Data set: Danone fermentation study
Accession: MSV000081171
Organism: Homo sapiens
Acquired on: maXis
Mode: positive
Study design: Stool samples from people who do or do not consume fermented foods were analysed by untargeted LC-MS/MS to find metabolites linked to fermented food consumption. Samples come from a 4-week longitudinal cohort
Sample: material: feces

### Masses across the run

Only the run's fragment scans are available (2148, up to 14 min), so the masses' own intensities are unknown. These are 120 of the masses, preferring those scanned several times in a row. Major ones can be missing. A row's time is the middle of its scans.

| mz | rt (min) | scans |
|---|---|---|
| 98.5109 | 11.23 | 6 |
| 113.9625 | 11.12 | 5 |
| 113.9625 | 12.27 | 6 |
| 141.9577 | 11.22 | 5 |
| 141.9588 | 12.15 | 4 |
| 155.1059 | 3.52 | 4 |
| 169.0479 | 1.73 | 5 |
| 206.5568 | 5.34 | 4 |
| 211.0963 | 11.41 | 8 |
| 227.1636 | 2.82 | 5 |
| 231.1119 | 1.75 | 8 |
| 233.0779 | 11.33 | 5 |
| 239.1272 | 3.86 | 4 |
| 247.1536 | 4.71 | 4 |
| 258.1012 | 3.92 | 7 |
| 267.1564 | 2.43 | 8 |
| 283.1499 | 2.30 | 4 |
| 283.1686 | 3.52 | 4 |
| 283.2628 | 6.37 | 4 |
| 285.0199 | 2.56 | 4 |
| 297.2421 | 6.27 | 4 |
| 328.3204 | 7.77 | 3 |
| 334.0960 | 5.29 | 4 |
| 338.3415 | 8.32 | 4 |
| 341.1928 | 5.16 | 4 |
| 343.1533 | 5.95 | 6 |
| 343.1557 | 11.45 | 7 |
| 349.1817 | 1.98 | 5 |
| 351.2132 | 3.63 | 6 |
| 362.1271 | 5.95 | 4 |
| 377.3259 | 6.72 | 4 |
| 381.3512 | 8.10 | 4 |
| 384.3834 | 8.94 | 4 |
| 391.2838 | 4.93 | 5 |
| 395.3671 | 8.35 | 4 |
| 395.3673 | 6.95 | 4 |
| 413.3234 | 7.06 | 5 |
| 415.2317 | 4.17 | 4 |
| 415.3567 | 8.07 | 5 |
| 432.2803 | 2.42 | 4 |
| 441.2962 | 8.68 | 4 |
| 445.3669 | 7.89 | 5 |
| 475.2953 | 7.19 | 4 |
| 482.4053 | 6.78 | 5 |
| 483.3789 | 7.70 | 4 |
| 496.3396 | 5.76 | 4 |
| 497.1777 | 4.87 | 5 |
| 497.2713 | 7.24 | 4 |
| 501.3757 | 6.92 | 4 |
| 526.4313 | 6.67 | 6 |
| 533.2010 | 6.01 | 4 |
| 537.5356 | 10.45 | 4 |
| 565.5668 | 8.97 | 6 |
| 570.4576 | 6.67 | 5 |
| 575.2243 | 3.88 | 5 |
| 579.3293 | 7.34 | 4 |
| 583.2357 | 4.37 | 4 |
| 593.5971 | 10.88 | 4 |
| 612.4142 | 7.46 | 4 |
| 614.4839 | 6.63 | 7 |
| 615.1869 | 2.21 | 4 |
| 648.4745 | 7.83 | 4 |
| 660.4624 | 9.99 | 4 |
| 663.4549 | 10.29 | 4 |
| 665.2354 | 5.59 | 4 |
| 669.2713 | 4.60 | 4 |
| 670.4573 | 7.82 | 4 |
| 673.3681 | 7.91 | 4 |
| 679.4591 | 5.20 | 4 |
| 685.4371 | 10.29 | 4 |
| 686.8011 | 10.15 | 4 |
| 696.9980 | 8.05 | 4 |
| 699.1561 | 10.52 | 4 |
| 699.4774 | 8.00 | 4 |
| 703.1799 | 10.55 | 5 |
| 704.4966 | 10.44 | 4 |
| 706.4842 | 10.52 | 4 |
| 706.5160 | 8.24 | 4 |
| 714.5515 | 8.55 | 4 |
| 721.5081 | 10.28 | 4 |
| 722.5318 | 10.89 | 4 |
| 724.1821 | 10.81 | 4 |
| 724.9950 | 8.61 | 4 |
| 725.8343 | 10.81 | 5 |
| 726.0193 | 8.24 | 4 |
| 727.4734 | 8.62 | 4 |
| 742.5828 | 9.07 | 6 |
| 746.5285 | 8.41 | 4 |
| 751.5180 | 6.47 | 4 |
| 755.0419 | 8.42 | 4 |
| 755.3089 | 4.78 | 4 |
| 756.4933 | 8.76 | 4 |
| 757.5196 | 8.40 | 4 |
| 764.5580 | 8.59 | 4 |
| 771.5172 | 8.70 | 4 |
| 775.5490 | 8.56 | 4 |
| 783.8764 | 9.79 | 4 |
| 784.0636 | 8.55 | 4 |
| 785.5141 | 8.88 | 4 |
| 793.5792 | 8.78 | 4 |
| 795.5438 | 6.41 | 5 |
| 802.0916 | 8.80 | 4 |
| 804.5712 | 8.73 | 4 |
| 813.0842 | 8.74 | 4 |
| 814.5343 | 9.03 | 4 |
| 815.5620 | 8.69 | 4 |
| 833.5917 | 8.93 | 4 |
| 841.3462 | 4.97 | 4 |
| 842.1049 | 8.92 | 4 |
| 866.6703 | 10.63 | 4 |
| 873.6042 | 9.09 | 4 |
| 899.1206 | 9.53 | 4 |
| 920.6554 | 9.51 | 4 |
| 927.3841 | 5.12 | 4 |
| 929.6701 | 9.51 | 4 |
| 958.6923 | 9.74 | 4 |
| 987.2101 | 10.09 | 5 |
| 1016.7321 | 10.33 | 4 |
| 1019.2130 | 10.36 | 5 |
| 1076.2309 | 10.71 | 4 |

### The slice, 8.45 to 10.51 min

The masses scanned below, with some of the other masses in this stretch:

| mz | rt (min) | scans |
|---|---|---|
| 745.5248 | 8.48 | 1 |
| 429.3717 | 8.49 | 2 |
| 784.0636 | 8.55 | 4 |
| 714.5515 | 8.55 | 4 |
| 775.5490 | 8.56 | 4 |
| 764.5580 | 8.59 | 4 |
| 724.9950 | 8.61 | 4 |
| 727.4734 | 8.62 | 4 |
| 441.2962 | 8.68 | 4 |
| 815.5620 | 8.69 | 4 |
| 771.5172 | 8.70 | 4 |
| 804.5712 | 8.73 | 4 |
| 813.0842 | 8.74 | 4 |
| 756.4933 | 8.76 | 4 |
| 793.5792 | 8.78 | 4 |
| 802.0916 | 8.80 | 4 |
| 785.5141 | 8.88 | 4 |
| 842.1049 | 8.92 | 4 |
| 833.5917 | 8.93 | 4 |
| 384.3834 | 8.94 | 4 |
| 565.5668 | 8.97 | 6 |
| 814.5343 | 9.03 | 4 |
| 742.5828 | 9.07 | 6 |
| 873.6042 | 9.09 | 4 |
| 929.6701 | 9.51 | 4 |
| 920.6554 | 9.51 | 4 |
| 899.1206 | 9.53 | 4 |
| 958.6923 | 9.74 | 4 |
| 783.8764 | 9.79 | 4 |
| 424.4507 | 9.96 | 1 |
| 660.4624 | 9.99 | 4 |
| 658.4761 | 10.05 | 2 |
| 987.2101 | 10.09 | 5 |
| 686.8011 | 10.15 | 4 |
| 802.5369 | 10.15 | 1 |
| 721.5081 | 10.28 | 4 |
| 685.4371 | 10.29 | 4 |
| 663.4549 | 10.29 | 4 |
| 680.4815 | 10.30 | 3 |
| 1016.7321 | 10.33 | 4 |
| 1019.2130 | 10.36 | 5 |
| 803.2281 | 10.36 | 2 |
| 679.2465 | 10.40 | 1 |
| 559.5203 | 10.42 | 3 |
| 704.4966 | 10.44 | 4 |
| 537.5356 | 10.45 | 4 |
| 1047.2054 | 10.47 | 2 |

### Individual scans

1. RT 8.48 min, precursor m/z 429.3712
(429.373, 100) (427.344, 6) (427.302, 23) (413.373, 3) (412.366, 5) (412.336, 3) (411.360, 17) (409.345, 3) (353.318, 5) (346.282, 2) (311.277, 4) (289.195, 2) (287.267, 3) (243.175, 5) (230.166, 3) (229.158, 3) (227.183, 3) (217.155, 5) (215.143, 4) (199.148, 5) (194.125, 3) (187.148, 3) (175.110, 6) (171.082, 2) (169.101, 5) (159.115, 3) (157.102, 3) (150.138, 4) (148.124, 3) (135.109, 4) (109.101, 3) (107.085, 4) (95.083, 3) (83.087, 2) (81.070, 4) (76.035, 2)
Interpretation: Composition C29H49O2+; not identified further. This scan alone may not settle the call.

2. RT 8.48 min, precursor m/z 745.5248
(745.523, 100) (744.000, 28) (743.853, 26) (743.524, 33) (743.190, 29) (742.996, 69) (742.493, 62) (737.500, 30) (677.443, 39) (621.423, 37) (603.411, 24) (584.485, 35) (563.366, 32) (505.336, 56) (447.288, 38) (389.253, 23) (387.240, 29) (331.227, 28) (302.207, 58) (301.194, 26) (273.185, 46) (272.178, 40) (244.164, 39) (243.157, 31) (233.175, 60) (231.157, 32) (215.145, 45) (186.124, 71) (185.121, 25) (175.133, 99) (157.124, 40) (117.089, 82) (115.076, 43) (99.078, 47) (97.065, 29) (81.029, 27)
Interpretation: Low-mass fragments fit 115.076 C6H11O2+, 97.065 C6H9O+. Formula: undetermined. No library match.

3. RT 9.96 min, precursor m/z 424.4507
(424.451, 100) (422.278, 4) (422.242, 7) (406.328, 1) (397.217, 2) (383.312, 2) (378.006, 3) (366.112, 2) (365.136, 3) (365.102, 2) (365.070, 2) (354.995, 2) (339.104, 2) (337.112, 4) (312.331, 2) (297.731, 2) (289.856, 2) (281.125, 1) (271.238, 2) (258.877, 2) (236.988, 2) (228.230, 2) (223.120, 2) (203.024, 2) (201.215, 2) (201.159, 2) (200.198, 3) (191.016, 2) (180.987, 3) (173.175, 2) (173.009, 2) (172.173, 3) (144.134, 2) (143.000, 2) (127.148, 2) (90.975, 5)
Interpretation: Tentative composition C28H58NO+. This scan alone may not settle the call.

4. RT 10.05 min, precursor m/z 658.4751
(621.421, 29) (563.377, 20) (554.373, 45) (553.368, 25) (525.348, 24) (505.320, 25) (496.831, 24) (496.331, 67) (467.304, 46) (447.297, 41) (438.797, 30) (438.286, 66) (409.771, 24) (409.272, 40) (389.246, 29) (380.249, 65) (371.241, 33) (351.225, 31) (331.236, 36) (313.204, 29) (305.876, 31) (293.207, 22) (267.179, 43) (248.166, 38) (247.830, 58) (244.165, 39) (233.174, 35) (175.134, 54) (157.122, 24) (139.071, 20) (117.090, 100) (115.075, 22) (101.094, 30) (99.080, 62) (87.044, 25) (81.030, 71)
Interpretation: Low-mass fragments fit 157.122 C9H17O2+, 87.044 C4H7O2+. Formula: undetermined. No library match.

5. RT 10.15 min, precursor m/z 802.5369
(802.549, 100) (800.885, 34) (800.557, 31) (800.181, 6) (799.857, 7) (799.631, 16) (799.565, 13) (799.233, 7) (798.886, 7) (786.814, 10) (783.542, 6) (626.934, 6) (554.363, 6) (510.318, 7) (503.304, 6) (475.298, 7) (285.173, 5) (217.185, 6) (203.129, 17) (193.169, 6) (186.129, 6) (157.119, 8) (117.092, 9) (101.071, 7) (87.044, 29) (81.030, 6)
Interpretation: Low-mass fragments fit 101.071 C4H9N2O+, 87.044 C4H7O2+. Formula: undetermined. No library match.

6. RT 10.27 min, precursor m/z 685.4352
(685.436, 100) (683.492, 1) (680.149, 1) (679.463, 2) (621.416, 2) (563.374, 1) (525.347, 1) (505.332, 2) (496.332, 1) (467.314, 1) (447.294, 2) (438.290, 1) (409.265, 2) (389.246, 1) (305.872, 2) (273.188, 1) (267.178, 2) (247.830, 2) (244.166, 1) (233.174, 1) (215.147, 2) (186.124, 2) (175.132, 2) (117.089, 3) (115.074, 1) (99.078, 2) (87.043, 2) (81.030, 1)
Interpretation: Tentative composition C42H63NaO4P+. Another ion of the same compound would help confirm this.

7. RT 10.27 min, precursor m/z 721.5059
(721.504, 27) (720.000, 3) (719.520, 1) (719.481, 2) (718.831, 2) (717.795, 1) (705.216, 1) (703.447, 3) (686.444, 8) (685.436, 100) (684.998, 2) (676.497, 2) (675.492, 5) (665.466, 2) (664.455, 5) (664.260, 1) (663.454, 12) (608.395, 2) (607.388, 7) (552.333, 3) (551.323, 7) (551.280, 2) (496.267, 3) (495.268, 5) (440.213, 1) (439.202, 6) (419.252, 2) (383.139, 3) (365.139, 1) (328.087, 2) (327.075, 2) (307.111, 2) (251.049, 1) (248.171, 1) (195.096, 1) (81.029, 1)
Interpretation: Tentative composition C44H70N2O4P+. Another ion of the same compound would help confirm this. Much of the strong signal is not assigned to this ion.

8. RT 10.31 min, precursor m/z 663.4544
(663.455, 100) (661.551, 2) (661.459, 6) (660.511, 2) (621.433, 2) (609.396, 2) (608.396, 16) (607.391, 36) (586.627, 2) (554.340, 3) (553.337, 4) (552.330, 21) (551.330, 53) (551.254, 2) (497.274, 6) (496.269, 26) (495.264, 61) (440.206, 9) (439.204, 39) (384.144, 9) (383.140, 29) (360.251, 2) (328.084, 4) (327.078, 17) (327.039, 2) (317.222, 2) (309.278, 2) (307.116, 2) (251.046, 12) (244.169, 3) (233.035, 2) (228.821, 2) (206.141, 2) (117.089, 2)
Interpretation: C42H63O4P, seen as [M+H]+. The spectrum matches Tris(2,4-di-tert-butylphenyl)phosphate, CC(C)(C)c1ccc(OP(=O)(Oc2ccc(C(C)(C)C)cc2C(C)(C)C)Oc2ccc(C(C)(C)C)cc2C(C)(C)C)c(C(C)(C)C)c1 (MSI level 2).
Peaks: m/z 663.455 C42H64O4P+ precursor | m/z 607.391 C38H56O4P+ (C4H8 lost) | m/z 551.330 C34H48O4P+ (C8H16 lost) | m/z 495.264 C30H40O4P+ (C12H24 lost) | m/z 439.204 C26H32O4P+ | m/z 383.140 C22H24O4P+ | m/z 327.078 C18H16O4P+

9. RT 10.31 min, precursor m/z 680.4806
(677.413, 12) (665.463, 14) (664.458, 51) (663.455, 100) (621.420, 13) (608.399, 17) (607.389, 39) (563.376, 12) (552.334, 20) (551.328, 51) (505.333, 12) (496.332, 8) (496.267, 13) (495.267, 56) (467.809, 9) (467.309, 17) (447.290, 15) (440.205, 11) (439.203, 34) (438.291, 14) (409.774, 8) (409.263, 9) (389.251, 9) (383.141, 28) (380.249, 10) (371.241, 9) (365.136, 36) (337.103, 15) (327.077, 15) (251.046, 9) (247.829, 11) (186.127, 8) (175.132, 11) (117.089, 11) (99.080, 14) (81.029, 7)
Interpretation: Elutes with scan 8, and together they fit one molecule, C42H63O4P, as [M+H]+ there and [M+NH4]+ here. [M+NH4]+ of C42H63O4P, probably Tris(2,4-di-tert-butylphenyl)phosphate, CC(C)(C)c1ccc(OP(=O)(Oc2ccc(C(C)(C)C)cc2C(C)(C)C)Oc2ccc(C(C)(C)C)cc2C(C)(C)C)c(C(C)(C)C)c1. Likely class: Organic phosphoric acids and derivatives.
Peaks: m/z 664.458 C42H65O4P+• | m/z 663.455 C42H64O4P+ (NH3 lost) | m/z 608.399 C38H57O4P+• | m/z 607.389 C38H56O4P+ (C4H11N lost) | m/z 551.328 C34H48O4P+ (C8H19N lost) | m/z 495.267 C30H40O4P+ (C12H27N lost) | m/z 439.203 C26H32O4P+ | m/z 383.141 C22H24O4P+ | m/z 327.077 C18H16O4P+ | m/z 251.046 C12H12O4P+ | m/z 186.127 C13H16N+ | m/z 99.080 C6H11O+
Ranked candidates for C42H63O4P [M+NH4]+: Tris(2,4-di-tert-butylphenyl)phosphate, CC(C)(C)c1ccc(OP(=O)(Oc2ccc(C(C)(C)C)cc2C(C)(C)C)Oc2ccc(C(C)(C)C)cc2C(C)(C)C)c(C(C)(C)C)c1: 0.79 | none of these: 0.21

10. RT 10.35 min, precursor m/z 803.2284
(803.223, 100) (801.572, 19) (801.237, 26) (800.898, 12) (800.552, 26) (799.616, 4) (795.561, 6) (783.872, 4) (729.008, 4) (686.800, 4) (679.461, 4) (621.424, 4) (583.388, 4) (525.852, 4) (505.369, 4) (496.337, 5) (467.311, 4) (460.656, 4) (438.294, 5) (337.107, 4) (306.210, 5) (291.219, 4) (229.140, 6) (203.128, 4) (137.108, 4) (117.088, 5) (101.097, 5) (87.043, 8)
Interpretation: Low-mass fragments fit 137.108 C8H13N2+, 87.043 C4H7O2+. Formula: undetermined. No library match.

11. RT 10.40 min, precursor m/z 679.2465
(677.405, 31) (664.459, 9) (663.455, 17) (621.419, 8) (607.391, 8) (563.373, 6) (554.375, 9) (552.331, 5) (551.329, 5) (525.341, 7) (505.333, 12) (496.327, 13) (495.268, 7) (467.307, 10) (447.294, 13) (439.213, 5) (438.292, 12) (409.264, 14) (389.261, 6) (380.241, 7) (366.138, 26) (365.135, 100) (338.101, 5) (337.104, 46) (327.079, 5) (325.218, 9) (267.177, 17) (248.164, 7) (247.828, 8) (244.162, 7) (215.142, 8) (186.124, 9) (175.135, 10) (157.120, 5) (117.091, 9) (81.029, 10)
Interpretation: Tentative composition C35H35N8O5S+.

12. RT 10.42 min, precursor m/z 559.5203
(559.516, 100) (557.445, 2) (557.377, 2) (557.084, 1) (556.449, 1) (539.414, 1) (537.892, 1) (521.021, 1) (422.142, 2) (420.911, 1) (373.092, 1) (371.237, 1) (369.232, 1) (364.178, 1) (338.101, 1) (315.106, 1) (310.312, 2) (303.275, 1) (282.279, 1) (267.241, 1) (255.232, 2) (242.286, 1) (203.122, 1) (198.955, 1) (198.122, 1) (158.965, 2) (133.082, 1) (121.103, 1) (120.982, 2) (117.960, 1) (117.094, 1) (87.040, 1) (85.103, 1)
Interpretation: Tentative composition C34H68N2NaO2+. Another ion of the same compound would help confirm this.

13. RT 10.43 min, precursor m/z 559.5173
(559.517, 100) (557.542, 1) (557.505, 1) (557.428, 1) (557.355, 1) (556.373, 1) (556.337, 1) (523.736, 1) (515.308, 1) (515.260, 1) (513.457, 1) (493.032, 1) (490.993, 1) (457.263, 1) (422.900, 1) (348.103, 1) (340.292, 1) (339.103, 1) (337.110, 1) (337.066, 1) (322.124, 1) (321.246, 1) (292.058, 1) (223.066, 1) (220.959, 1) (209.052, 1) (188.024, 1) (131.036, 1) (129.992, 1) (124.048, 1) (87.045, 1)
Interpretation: Tentative composition C34H68N2NaO2+. Another ion of the same compound would help confirm this.

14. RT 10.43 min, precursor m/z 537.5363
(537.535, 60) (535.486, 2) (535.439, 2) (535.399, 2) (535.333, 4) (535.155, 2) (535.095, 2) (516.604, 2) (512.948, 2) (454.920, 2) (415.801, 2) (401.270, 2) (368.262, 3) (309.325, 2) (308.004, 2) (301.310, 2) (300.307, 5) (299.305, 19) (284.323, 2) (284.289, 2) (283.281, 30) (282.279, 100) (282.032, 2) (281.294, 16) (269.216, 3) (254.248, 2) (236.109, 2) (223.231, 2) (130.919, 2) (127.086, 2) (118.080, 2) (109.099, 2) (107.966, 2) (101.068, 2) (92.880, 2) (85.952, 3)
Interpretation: [M+H]+ of C34H68N2O2; a weak lead is N-[2-(hexadecanoylamino)ethyl]hexadecanamide, CCCCCCCCCCCCCCCC(=O)NCCNC(=O)CCCCCCCCCCCCCCC or something close to it. This scan alone may not settle the call.
Peaks: m/z 537.535 C34H69N2O2+ precursor | m/z 299.305 C18H39N2O+ | m/z 282.279 C18H36NO+ | m/z 281.294 C18H37N2+

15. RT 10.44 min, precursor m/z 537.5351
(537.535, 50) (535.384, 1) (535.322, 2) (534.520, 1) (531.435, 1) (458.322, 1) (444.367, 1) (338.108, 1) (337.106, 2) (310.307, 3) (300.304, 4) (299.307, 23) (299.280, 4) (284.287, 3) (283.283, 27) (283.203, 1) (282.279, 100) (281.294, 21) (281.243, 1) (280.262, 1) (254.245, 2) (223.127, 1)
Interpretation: [M+H]+ of C34H68N2O2; a weak lead is N-[2-(hexadecanoylamino)ethyl]hexadecanamide, CCCCCCCCCCCCCCCC(=O)NCCNC(=O)CCCCCCCCCCCCCCC or something close to it. This scan alone may not settle the call.
Peaks: m/z 537.535 C34H69N2O2+ precursor | m/z 299.307 C18H39N2O+ | m/z 282.279 C18H36NO+ | m/z 281.294 C18H37N2+

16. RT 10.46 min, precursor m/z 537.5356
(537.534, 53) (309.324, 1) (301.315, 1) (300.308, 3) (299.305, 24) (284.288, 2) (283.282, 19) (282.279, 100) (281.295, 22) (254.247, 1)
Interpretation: [M+H]+ of C34H68N2O2; a weak lead is N-[2-(hexadecanoylamino)ethyl]hexadecanamide, CCCCCCCCCCCCCCCC(=O)NCCNC(=O)CCCCCCCCCCCCCCC or something close to it.
Peaks: m/z 537.534 C34H69N2O2+ precursor | m/z 299.305 C18H39N2O+ | m/z 282.279 C18H36NO+ | m/z 281.295 C18H37N2+

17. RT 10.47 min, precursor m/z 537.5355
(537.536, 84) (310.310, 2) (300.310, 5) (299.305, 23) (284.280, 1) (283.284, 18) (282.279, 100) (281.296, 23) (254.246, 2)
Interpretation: [M+H]+ of C34H68N2O2; a weak lead is N-[2-(hexadecanoylamino)ethyl]hexadecanamide, CCCCCCCCCCCCCCCC(=O)NCCNC(=O)CCCCCCCCCCCCCCC or something close to it. Likely class: Fatty Acyls.
Peaks: m/z 537.536 C34H69N2O2+ precursor | m/z 299.305 C18H39N2O+ | m/z 282.279 C18H36NO+ | m/z 281.296 C18H37N2+

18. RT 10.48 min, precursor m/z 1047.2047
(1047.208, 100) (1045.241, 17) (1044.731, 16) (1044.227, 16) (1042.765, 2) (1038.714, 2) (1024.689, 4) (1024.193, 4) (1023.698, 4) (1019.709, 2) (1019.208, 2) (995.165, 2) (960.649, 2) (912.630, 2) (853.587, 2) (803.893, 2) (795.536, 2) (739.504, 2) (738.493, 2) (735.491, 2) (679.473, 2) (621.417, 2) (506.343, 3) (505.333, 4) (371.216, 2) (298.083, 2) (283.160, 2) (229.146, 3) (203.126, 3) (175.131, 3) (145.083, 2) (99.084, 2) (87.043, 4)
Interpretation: Precursor loses CO to 1019.208. Low-mass fragments fit 87.043 C4H7O2+. Formula: undetermined. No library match.

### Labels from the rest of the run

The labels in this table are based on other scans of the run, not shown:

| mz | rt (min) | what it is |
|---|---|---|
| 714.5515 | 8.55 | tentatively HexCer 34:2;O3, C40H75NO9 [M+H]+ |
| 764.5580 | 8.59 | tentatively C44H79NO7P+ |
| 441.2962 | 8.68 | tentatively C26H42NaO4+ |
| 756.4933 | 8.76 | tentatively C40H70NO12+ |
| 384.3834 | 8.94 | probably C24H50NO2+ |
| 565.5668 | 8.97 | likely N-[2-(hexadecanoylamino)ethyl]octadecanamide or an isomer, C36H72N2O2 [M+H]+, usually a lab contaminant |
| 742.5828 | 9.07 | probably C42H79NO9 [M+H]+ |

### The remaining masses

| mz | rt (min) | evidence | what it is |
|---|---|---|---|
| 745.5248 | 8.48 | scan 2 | unknown |
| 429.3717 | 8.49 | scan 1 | probably C29H49O2+ |
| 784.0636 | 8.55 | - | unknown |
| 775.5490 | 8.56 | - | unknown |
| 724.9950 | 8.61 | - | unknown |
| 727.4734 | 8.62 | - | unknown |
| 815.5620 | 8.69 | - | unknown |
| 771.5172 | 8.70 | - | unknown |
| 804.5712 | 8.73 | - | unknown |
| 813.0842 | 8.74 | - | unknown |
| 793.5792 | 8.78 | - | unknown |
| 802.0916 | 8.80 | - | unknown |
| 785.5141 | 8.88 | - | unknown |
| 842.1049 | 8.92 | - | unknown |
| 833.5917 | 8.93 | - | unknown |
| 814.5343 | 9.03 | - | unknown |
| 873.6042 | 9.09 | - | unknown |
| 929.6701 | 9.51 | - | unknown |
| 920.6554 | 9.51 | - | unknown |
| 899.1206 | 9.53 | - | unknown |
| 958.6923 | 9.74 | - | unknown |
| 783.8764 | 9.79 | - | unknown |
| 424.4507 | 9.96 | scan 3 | tentatively C28H58NO+ |
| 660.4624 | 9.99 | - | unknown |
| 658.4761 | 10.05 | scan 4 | unknown |
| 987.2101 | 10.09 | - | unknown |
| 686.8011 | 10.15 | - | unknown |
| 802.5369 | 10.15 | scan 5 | unknown |
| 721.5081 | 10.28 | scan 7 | tentatively C44H70N2O4P+ (the spectrum may be mixed) |
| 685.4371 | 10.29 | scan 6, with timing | probably [M+Na]+ of the molecule that gives 663.4549 (putatively Tris(2,4-di-tert-butylphenyl)phosphate), usually a lab contaminant |
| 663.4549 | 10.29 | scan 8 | putatively Tris(2,4-di-tert-butylphenyl)phosphate, C42H63O4P [M+H]+, usually a lab contaminant |
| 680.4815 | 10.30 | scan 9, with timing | probably [M+NH4]+ of the molecule that gives 663.4549 (putatively Tris(2,4-di-tert-butylphenyl)phosphate), usually a lab contaminant |
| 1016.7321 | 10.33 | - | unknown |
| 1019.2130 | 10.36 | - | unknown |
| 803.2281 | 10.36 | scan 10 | unknown |
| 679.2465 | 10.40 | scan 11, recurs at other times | tentatively C35H35N8O5S+ (perhaps background, or a peak's tail) |
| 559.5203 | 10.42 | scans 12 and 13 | tentatively C34H68N2NaO2+ |
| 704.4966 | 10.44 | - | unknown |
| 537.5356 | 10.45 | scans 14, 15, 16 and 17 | tentatively N-[2-(hexadecanoylamino)ethyl]hexadecanamide or an isomer, C34H68N2O2 [M+H]+, usually a lab contaminant |
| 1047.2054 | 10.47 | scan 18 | unknown |

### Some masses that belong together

- At 10.29 min, 3 masses probably come from one molecule, putatively Tris(2,4-di-tert-butylphenyl)phosphate (C42H63O4P), usually a lab contaminant: 663.4549 [M+H]+, 685.4371 [M+Na]+ and 680.4815 [M+NH4]+.